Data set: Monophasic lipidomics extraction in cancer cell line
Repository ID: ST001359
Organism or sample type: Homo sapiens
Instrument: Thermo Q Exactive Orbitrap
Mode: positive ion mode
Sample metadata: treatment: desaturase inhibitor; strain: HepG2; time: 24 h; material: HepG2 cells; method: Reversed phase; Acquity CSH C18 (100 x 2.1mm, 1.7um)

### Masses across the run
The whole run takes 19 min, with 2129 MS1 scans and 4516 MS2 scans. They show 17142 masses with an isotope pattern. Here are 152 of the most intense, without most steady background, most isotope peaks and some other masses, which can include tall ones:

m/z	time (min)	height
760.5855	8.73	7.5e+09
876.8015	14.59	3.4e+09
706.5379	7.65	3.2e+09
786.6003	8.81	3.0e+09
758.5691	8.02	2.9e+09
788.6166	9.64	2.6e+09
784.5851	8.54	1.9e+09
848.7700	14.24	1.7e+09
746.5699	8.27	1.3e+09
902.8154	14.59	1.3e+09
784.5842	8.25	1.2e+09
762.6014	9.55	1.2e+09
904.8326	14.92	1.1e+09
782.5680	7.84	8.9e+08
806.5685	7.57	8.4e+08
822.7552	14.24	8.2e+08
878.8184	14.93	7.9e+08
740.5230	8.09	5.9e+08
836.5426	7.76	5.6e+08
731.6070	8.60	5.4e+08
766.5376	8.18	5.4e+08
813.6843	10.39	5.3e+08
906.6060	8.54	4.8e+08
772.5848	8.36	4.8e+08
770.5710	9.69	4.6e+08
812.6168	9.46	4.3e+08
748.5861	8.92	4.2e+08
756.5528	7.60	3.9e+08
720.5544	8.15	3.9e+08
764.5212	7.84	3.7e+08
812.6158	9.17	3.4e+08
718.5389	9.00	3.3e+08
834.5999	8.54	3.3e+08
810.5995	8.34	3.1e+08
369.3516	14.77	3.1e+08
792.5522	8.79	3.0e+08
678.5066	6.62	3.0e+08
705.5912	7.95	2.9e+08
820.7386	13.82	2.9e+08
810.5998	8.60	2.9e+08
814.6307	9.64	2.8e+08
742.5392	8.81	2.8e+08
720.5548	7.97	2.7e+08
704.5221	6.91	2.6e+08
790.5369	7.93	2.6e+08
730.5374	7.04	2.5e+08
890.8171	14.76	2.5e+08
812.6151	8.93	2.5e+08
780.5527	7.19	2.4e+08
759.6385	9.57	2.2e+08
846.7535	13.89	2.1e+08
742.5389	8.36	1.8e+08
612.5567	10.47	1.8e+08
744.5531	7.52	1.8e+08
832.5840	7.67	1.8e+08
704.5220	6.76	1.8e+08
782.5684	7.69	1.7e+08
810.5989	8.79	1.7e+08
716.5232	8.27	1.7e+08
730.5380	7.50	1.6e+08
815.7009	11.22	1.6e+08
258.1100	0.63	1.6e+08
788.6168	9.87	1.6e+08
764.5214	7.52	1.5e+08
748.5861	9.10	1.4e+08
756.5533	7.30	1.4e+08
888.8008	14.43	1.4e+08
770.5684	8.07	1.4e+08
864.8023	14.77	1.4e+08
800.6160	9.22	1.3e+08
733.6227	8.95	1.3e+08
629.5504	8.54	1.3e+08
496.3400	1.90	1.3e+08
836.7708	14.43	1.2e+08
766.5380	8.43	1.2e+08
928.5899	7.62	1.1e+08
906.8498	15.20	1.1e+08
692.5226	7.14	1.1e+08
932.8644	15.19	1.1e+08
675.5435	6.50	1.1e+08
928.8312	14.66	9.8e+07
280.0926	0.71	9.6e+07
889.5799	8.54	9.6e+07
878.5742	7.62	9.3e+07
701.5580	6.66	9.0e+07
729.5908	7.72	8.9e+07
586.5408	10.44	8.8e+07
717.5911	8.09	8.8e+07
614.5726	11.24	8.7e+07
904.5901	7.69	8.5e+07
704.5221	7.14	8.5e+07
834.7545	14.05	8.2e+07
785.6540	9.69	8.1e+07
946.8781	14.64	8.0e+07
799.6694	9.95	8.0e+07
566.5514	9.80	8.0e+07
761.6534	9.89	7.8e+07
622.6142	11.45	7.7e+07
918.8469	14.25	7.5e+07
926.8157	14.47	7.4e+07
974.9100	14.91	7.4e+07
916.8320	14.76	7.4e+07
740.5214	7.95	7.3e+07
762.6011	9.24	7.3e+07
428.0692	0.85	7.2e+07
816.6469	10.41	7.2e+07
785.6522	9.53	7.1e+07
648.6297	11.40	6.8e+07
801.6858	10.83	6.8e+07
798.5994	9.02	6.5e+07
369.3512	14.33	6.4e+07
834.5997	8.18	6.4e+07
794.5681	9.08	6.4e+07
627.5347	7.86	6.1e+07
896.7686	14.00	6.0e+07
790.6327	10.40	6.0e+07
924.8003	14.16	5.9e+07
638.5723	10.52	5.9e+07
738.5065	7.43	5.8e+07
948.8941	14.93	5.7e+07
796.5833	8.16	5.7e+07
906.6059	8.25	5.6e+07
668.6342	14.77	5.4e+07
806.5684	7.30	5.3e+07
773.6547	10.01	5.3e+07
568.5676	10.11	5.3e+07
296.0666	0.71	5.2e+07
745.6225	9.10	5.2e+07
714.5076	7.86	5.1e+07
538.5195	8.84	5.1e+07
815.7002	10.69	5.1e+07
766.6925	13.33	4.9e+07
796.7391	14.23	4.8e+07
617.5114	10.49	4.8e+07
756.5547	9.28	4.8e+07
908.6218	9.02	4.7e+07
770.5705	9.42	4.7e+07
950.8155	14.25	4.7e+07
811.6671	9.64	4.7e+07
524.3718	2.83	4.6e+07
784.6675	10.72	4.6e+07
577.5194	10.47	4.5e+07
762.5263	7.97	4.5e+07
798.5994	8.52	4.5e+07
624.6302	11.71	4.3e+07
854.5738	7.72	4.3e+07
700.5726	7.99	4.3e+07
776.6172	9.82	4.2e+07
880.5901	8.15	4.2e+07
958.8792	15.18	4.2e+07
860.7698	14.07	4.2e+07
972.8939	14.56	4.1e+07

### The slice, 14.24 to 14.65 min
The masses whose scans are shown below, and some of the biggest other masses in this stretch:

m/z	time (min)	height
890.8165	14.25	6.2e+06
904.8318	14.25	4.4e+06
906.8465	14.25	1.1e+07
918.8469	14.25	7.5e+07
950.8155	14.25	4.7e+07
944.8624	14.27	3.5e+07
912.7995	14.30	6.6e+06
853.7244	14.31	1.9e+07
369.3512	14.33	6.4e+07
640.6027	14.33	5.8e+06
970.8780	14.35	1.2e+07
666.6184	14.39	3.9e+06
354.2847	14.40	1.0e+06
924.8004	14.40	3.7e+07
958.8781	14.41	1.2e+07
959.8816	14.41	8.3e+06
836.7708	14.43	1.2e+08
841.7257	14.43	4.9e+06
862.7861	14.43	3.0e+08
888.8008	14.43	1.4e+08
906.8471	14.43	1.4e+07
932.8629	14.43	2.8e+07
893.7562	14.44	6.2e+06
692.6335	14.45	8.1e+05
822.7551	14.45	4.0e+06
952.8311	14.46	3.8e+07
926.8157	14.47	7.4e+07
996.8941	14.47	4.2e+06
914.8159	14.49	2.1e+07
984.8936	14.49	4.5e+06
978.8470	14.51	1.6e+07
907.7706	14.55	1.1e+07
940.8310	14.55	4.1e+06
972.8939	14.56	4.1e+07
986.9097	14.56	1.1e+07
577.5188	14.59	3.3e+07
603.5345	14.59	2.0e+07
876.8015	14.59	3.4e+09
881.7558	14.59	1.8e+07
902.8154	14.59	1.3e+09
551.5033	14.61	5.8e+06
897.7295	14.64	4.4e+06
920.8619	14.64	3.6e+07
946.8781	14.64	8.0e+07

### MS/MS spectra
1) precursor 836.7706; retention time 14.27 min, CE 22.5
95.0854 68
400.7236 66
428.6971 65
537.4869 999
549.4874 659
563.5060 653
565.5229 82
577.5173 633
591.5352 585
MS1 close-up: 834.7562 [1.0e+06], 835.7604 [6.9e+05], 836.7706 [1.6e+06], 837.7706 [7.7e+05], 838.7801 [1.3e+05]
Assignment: Fragments: 563.5060 C36H67O4+, 549.4874 C35H65O4+, 537.4869 C34H65O4+. Level 3: TG 49:1 | C52H98O6 | [M+NH4]+. Only the total of carbons and double bonds is known.

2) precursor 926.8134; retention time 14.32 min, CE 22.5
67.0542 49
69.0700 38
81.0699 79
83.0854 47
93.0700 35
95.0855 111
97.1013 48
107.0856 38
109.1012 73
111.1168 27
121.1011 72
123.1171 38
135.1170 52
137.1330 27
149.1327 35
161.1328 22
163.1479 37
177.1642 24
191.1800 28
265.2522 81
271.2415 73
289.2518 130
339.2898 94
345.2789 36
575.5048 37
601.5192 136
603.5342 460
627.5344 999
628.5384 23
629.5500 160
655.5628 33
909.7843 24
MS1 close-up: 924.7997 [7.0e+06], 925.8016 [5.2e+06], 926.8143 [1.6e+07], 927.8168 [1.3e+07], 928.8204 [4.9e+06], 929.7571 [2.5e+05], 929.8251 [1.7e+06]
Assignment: Assigned product ions: 627.5344 C41H71O4+, 603.5342 C39H71O4+. Level 3: TG 56:5 | C59H104O6 | [M+NH4]+. Only the total of carbons and double bonds is known.

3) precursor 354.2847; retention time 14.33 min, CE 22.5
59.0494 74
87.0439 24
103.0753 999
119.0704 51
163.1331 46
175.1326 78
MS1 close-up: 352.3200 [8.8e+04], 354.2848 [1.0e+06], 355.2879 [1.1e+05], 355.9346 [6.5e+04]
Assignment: Peaks explained: 175.1326 C9H19O3+, 103.0753 C5H11O2+. C17H40NO6+; most likely C17H36O6 as [M+NH4]+. No structure assigned. Likely class: Organooxygen compounds.
Ranked candidates for C17H36O6 [M+NH4]+: 0.24 CCCCOCCOCCOCOCCOCCOCCCC; 0.76 not listed

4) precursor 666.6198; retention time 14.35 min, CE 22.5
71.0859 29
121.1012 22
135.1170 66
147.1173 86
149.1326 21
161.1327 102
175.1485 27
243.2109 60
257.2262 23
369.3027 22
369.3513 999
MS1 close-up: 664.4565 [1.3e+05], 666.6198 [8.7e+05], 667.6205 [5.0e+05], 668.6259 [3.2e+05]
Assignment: Fragment formulas: 369.3513 C27H45+, 243.2109 C18H27+, 161.1327 C12H17+, 147.1173 C11H15+, 135.1170 C10H15+. Level 3: CE 18:2 | C45H76O2 | [M+NH4]+. The chain is known only by its carbons and double bonds.

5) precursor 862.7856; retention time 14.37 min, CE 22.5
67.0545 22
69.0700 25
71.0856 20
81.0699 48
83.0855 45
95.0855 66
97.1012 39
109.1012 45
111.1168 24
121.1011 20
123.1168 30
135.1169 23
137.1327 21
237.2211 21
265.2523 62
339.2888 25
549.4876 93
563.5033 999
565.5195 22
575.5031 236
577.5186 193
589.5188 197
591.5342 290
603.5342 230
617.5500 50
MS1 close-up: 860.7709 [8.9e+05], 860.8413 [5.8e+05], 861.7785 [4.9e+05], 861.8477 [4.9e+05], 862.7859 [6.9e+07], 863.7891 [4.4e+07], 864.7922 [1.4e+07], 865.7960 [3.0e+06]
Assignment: Fragment formulas: 591.5342 C38H71O4+, 575.5031 C37H67O4+, 563.5033 C36H67O4+. triacylglycerol; TG 51:2; C54H100O6; [M+NH4]+.

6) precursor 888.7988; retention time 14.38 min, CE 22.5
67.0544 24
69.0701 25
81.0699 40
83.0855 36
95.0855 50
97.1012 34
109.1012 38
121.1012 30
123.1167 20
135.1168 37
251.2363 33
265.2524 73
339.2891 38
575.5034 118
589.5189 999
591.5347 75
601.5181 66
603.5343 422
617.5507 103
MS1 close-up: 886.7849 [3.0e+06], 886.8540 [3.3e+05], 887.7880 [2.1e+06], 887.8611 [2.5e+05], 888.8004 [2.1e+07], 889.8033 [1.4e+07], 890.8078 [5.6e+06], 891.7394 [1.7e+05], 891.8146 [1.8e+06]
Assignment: Peaks explained: 617.5507 C40H73O4+, 603.5343 C39H71O4+, 591.5347 C38H71O4+, 589.5189 C38H69O4+, 575.5034 C37H67O4+, 265.2524 C18H33O+. [M+NH4]+ of TG 53:3, C56H102O6 (rule-based lipid annotation). Sum composition; the individual chains are not resolved.

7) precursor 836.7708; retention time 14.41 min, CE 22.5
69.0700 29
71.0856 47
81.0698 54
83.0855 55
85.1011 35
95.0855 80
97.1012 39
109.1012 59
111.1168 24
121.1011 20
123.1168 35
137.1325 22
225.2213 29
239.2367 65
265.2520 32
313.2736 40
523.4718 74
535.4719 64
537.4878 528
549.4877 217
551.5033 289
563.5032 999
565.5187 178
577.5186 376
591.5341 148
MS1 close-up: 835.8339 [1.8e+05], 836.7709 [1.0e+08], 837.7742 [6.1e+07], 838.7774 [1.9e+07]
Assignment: Peaks explained: 577.5186 C37H69O4+, 563.5032 C36H67O4+, 551.5033 C35H67O4+, 537.4878 C34H65O4+. [M+NH4]+ of TG 49:1, C52H98O6 (rule-based lipid annotation).

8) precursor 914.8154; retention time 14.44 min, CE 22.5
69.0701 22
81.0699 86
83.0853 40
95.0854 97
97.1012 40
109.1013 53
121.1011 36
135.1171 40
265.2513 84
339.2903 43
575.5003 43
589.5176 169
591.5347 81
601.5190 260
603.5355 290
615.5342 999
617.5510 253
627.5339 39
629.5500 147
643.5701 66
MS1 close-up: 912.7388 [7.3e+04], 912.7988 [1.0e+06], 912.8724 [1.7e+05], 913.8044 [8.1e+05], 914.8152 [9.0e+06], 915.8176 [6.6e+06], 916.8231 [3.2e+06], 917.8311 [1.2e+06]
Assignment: Fragment formulas: 615.5342 C40H71O4+, 603.5355 C39H71O4+, 601.5190 C39H69O4+. Level 3: TG 55:4 | C58H104O6 | [M+NH4]+.

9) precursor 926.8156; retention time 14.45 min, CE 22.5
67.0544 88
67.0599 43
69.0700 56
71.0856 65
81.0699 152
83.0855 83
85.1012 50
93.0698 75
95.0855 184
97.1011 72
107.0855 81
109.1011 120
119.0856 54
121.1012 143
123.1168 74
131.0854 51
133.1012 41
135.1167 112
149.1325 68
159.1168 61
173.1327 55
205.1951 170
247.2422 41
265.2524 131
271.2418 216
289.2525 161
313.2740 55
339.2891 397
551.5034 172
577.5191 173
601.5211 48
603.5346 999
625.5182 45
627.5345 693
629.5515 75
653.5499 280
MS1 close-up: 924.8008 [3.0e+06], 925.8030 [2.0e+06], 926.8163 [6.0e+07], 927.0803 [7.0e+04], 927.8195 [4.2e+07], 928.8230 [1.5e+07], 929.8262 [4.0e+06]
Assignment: Fragment formulas: 653.5499 C43H73O4+, 627.5345 C41H71O4+, 603.5346 C39H71O4+, 339.2891 C21H39O3+. triacylglycerol; TG 56:5; C59H104O6; [M+NH4]+.

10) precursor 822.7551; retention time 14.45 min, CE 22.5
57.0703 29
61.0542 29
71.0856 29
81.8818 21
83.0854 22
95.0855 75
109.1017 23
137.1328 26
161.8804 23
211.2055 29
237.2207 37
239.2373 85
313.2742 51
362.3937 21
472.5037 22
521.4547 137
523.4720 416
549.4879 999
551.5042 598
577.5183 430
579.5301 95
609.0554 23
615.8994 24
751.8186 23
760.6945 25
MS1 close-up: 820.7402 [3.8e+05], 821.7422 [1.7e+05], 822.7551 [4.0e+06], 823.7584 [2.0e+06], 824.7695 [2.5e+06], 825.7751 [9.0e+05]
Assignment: Peaks explained: 551.5042 C35H67O4+, 549.4879 C35H65O4+. triacylglycerol; TG 48:1; C51H96O6; [M+NH4]+. Only the total of carbons and double bonds is known.

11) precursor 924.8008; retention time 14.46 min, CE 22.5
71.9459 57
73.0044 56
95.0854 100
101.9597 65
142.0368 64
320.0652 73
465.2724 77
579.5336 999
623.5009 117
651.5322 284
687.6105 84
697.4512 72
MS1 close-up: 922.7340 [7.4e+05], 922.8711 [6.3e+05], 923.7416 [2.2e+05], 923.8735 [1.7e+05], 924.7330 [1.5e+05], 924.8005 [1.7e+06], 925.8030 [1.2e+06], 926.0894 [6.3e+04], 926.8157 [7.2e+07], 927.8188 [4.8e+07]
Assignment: Assigned ions: 651.5322 C43H71O4+, 623.5009 C41H67O4+, 579.5336 C37H71O4+. Lipid: TG 56:6 (C59H102O6, [M+NH4]+). Only the total of carbons and double bonds is known.

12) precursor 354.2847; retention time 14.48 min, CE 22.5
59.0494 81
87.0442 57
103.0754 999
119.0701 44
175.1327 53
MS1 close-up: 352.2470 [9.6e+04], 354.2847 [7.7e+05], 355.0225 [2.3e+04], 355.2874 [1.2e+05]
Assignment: Fragment formulas: 175.1327 C9H19O3+, 103.0754 C5H11O2+, 87.0442 C4H7O2+, 59.0494 C3H7O+. C17H40NO6+; most likely C17H36O6 as [M+NH4]+. No structure assigned. Likely class: Organooxygen compounds.
Ranked candidates for C17H36O6 [M+NH4]+: 0.24 CCCCOCCOCCOCOCCOCCOCCCC; 0.76 not listed

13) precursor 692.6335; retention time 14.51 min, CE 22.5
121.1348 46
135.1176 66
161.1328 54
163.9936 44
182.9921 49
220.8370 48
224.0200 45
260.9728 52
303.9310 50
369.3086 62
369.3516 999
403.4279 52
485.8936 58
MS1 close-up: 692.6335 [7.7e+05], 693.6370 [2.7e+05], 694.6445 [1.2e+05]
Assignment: Fragment formulas: 369.3516 C27H45+, 161.1328 C12H17+, 135.1176 C10H15+. Fragments are those of a cholesteryl ester. Mass fits CE 20:3, C47H78O2, as [M+NH4]+. The chain is known only by its carbons and double bonds.

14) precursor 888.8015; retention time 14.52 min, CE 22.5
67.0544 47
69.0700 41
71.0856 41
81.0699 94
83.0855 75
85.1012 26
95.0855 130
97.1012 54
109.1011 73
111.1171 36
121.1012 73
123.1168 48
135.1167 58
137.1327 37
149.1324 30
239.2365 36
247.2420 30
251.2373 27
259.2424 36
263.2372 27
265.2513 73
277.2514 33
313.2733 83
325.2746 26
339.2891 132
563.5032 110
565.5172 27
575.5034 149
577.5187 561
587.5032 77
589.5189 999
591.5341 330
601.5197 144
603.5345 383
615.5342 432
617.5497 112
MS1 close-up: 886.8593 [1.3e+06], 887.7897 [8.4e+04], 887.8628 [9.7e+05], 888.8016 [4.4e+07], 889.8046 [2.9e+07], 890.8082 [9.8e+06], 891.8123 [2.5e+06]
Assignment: Peaks explained: 615.5342 C40H71O4+, 589.5189 C38H69O4+, 577.5187 C37H69O4+. Lipid: TG 53:3 (C56H102O6, [M+NH4]+). Only the total of carbons and double bonds is known.

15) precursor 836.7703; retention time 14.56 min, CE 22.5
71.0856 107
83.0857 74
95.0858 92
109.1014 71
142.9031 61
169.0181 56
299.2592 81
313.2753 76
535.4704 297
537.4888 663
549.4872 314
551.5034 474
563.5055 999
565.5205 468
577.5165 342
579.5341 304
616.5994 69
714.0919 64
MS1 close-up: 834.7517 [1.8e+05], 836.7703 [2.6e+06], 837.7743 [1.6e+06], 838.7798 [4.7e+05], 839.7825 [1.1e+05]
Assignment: Peaks explained: 577.5165 C37H69O4+, 565.5205 C36H69O4+, 563.5055 C36H67O4+, 551.5034 C35H67O4+, 549.4872 C35H65O4+, 537.4888 C34H65O4+. [M+NH4]+ of TG 49:1, C52H98O6 (rule-based lipid annotation). Sum composition; the individual chains are not resolved.

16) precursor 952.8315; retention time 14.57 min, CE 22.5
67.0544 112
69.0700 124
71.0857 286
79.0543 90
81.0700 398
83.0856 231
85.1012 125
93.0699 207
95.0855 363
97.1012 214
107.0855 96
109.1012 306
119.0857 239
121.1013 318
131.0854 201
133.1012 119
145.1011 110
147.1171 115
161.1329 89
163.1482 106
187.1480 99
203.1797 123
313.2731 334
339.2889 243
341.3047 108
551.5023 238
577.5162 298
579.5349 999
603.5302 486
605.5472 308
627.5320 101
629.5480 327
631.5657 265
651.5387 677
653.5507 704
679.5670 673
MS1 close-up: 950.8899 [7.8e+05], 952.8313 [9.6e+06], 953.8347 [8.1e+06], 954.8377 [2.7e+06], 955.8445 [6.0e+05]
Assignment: Fragment formulas: 679.5670 C45H75O4+, 653.5507 C43H73O4+, 579.5349 C37H71O4+, 81.0700 C6H9+. [M+NH4]+ of TG 58:6, C61H106O6 (rule-based lipid annotation). Sum composition; the individual chains are not resolved.

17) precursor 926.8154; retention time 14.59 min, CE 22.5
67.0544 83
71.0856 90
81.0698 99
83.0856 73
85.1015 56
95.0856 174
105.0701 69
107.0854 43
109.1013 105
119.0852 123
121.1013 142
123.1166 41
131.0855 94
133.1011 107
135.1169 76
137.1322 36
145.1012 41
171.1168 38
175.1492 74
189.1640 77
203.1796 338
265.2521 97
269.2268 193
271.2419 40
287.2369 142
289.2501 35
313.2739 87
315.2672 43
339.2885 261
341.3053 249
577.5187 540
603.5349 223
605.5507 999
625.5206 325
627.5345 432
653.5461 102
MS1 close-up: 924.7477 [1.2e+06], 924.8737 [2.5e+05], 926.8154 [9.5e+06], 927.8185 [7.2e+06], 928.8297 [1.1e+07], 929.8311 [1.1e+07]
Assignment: Lipid: TG 56:5 (C59H104O6, [M+NH4]+).

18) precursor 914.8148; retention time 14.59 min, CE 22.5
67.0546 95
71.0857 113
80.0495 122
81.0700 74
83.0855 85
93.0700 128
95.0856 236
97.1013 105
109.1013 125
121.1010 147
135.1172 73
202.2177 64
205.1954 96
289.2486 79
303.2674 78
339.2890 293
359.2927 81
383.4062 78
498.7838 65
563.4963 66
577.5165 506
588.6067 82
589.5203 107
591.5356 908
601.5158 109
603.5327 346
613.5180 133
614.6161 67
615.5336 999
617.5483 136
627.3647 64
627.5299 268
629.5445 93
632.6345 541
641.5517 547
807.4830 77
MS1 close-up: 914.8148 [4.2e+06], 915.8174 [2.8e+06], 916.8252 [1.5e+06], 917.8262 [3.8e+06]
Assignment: Peaks explained: 641.5517 C42H73O4+, 615.5336 C40H71O4+, 591.5356 C38H71O4+. Composition C58H108NO6+; not identified further. Likely class: Glycerolipids.

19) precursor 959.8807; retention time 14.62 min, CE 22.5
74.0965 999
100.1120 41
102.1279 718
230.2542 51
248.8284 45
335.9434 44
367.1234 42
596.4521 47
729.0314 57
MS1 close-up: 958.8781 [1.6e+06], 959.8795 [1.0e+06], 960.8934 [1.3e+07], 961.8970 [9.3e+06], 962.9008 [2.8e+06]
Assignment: Low-mass fragments fit 102.1279 C6H16N+, 74.0965 C4H12N+. No confident formula. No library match.

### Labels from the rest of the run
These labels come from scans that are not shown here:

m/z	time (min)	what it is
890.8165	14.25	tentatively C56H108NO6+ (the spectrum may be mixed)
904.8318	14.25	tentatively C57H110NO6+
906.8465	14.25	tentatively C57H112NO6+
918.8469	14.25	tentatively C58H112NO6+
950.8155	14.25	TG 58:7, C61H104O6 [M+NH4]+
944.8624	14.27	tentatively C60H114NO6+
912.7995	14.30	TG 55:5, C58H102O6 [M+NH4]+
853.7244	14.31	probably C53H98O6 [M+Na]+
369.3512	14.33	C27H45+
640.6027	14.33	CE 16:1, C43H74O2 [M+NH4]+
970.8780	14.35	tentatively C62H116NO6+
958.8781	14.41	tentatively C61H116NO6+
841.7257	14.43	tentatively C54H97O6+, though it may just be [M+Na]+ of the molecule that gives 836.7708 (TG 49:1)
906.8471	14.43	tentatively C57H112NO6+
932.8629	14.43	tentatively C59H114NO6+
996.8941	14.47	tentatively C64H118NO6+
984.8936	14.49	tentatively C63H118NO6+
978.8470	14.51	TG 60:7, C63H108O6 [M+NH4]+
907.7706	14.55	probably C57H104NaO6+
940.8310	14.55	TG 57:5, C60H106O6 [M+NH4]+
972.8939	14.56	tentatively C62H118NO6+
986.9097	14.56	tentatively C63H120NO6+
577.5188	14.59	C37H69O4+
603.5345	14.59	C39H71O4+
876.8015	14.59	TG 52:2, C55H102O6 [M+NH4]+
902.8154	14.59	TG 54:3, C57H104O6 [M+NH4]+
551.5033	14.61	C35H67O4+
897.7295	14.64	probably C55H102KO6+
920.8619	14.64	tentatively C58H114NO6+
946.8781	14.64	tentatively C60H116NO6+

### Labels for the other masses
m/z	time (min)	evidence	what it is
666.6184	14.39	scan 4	CE 18:2, C45H76O2 [M+NH4]+
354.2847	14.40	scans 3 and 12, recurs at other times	probably C17H36O6 [M+NH4]+ (perhaps background, or a peak's tail)
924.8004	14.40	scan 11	TG 56:6, C59H102O6 [M+NH4]+
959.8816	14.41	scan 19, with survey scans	probably an isotope peak of 958.8781
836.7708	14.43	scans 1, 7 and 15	TG 49:1, C52H98O6 [M+NH4]+
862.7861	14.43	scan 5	TG 51:2, C54H100O6 [M+NH4]+
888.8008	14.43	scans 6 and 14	TG 53:3, C56H102O6 [M+NH4]+
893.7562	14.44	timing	probably [M+Na]+ of the molecule that gives 888.8008 (TG 53:3)
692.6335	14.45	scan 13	CE 20:3, C47H78O2 [M+NH4]+
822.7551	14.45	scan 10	TG 48:1, C51H96O6 [M+NH4]+
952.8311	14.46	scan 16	TG 58:6, C61H106O6 [M+NH4]+
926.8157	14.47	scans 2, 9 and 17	TG 56:5, C59H104O6 [M+NH4]+
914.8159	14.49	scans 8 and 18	TG 55:4, C58H104O6 [M+NH4]+
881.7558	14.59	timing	probably [M+Na]+ of the molecule that gives 876.8015 (TG 52:2)

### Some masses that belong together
- At 14.43 min, 2 masses probably come from one molecule, TG 53:3 (C56H102O6): 888.8008 [M+NH4]+ and 893.7562 [M+Na]+.
- At 14.59 min, 2 masses probably come from one molecule, TG 52:2 (C55H102O6): 876.8015 [M+NH4]+ and 881.7558 [M+Na]+.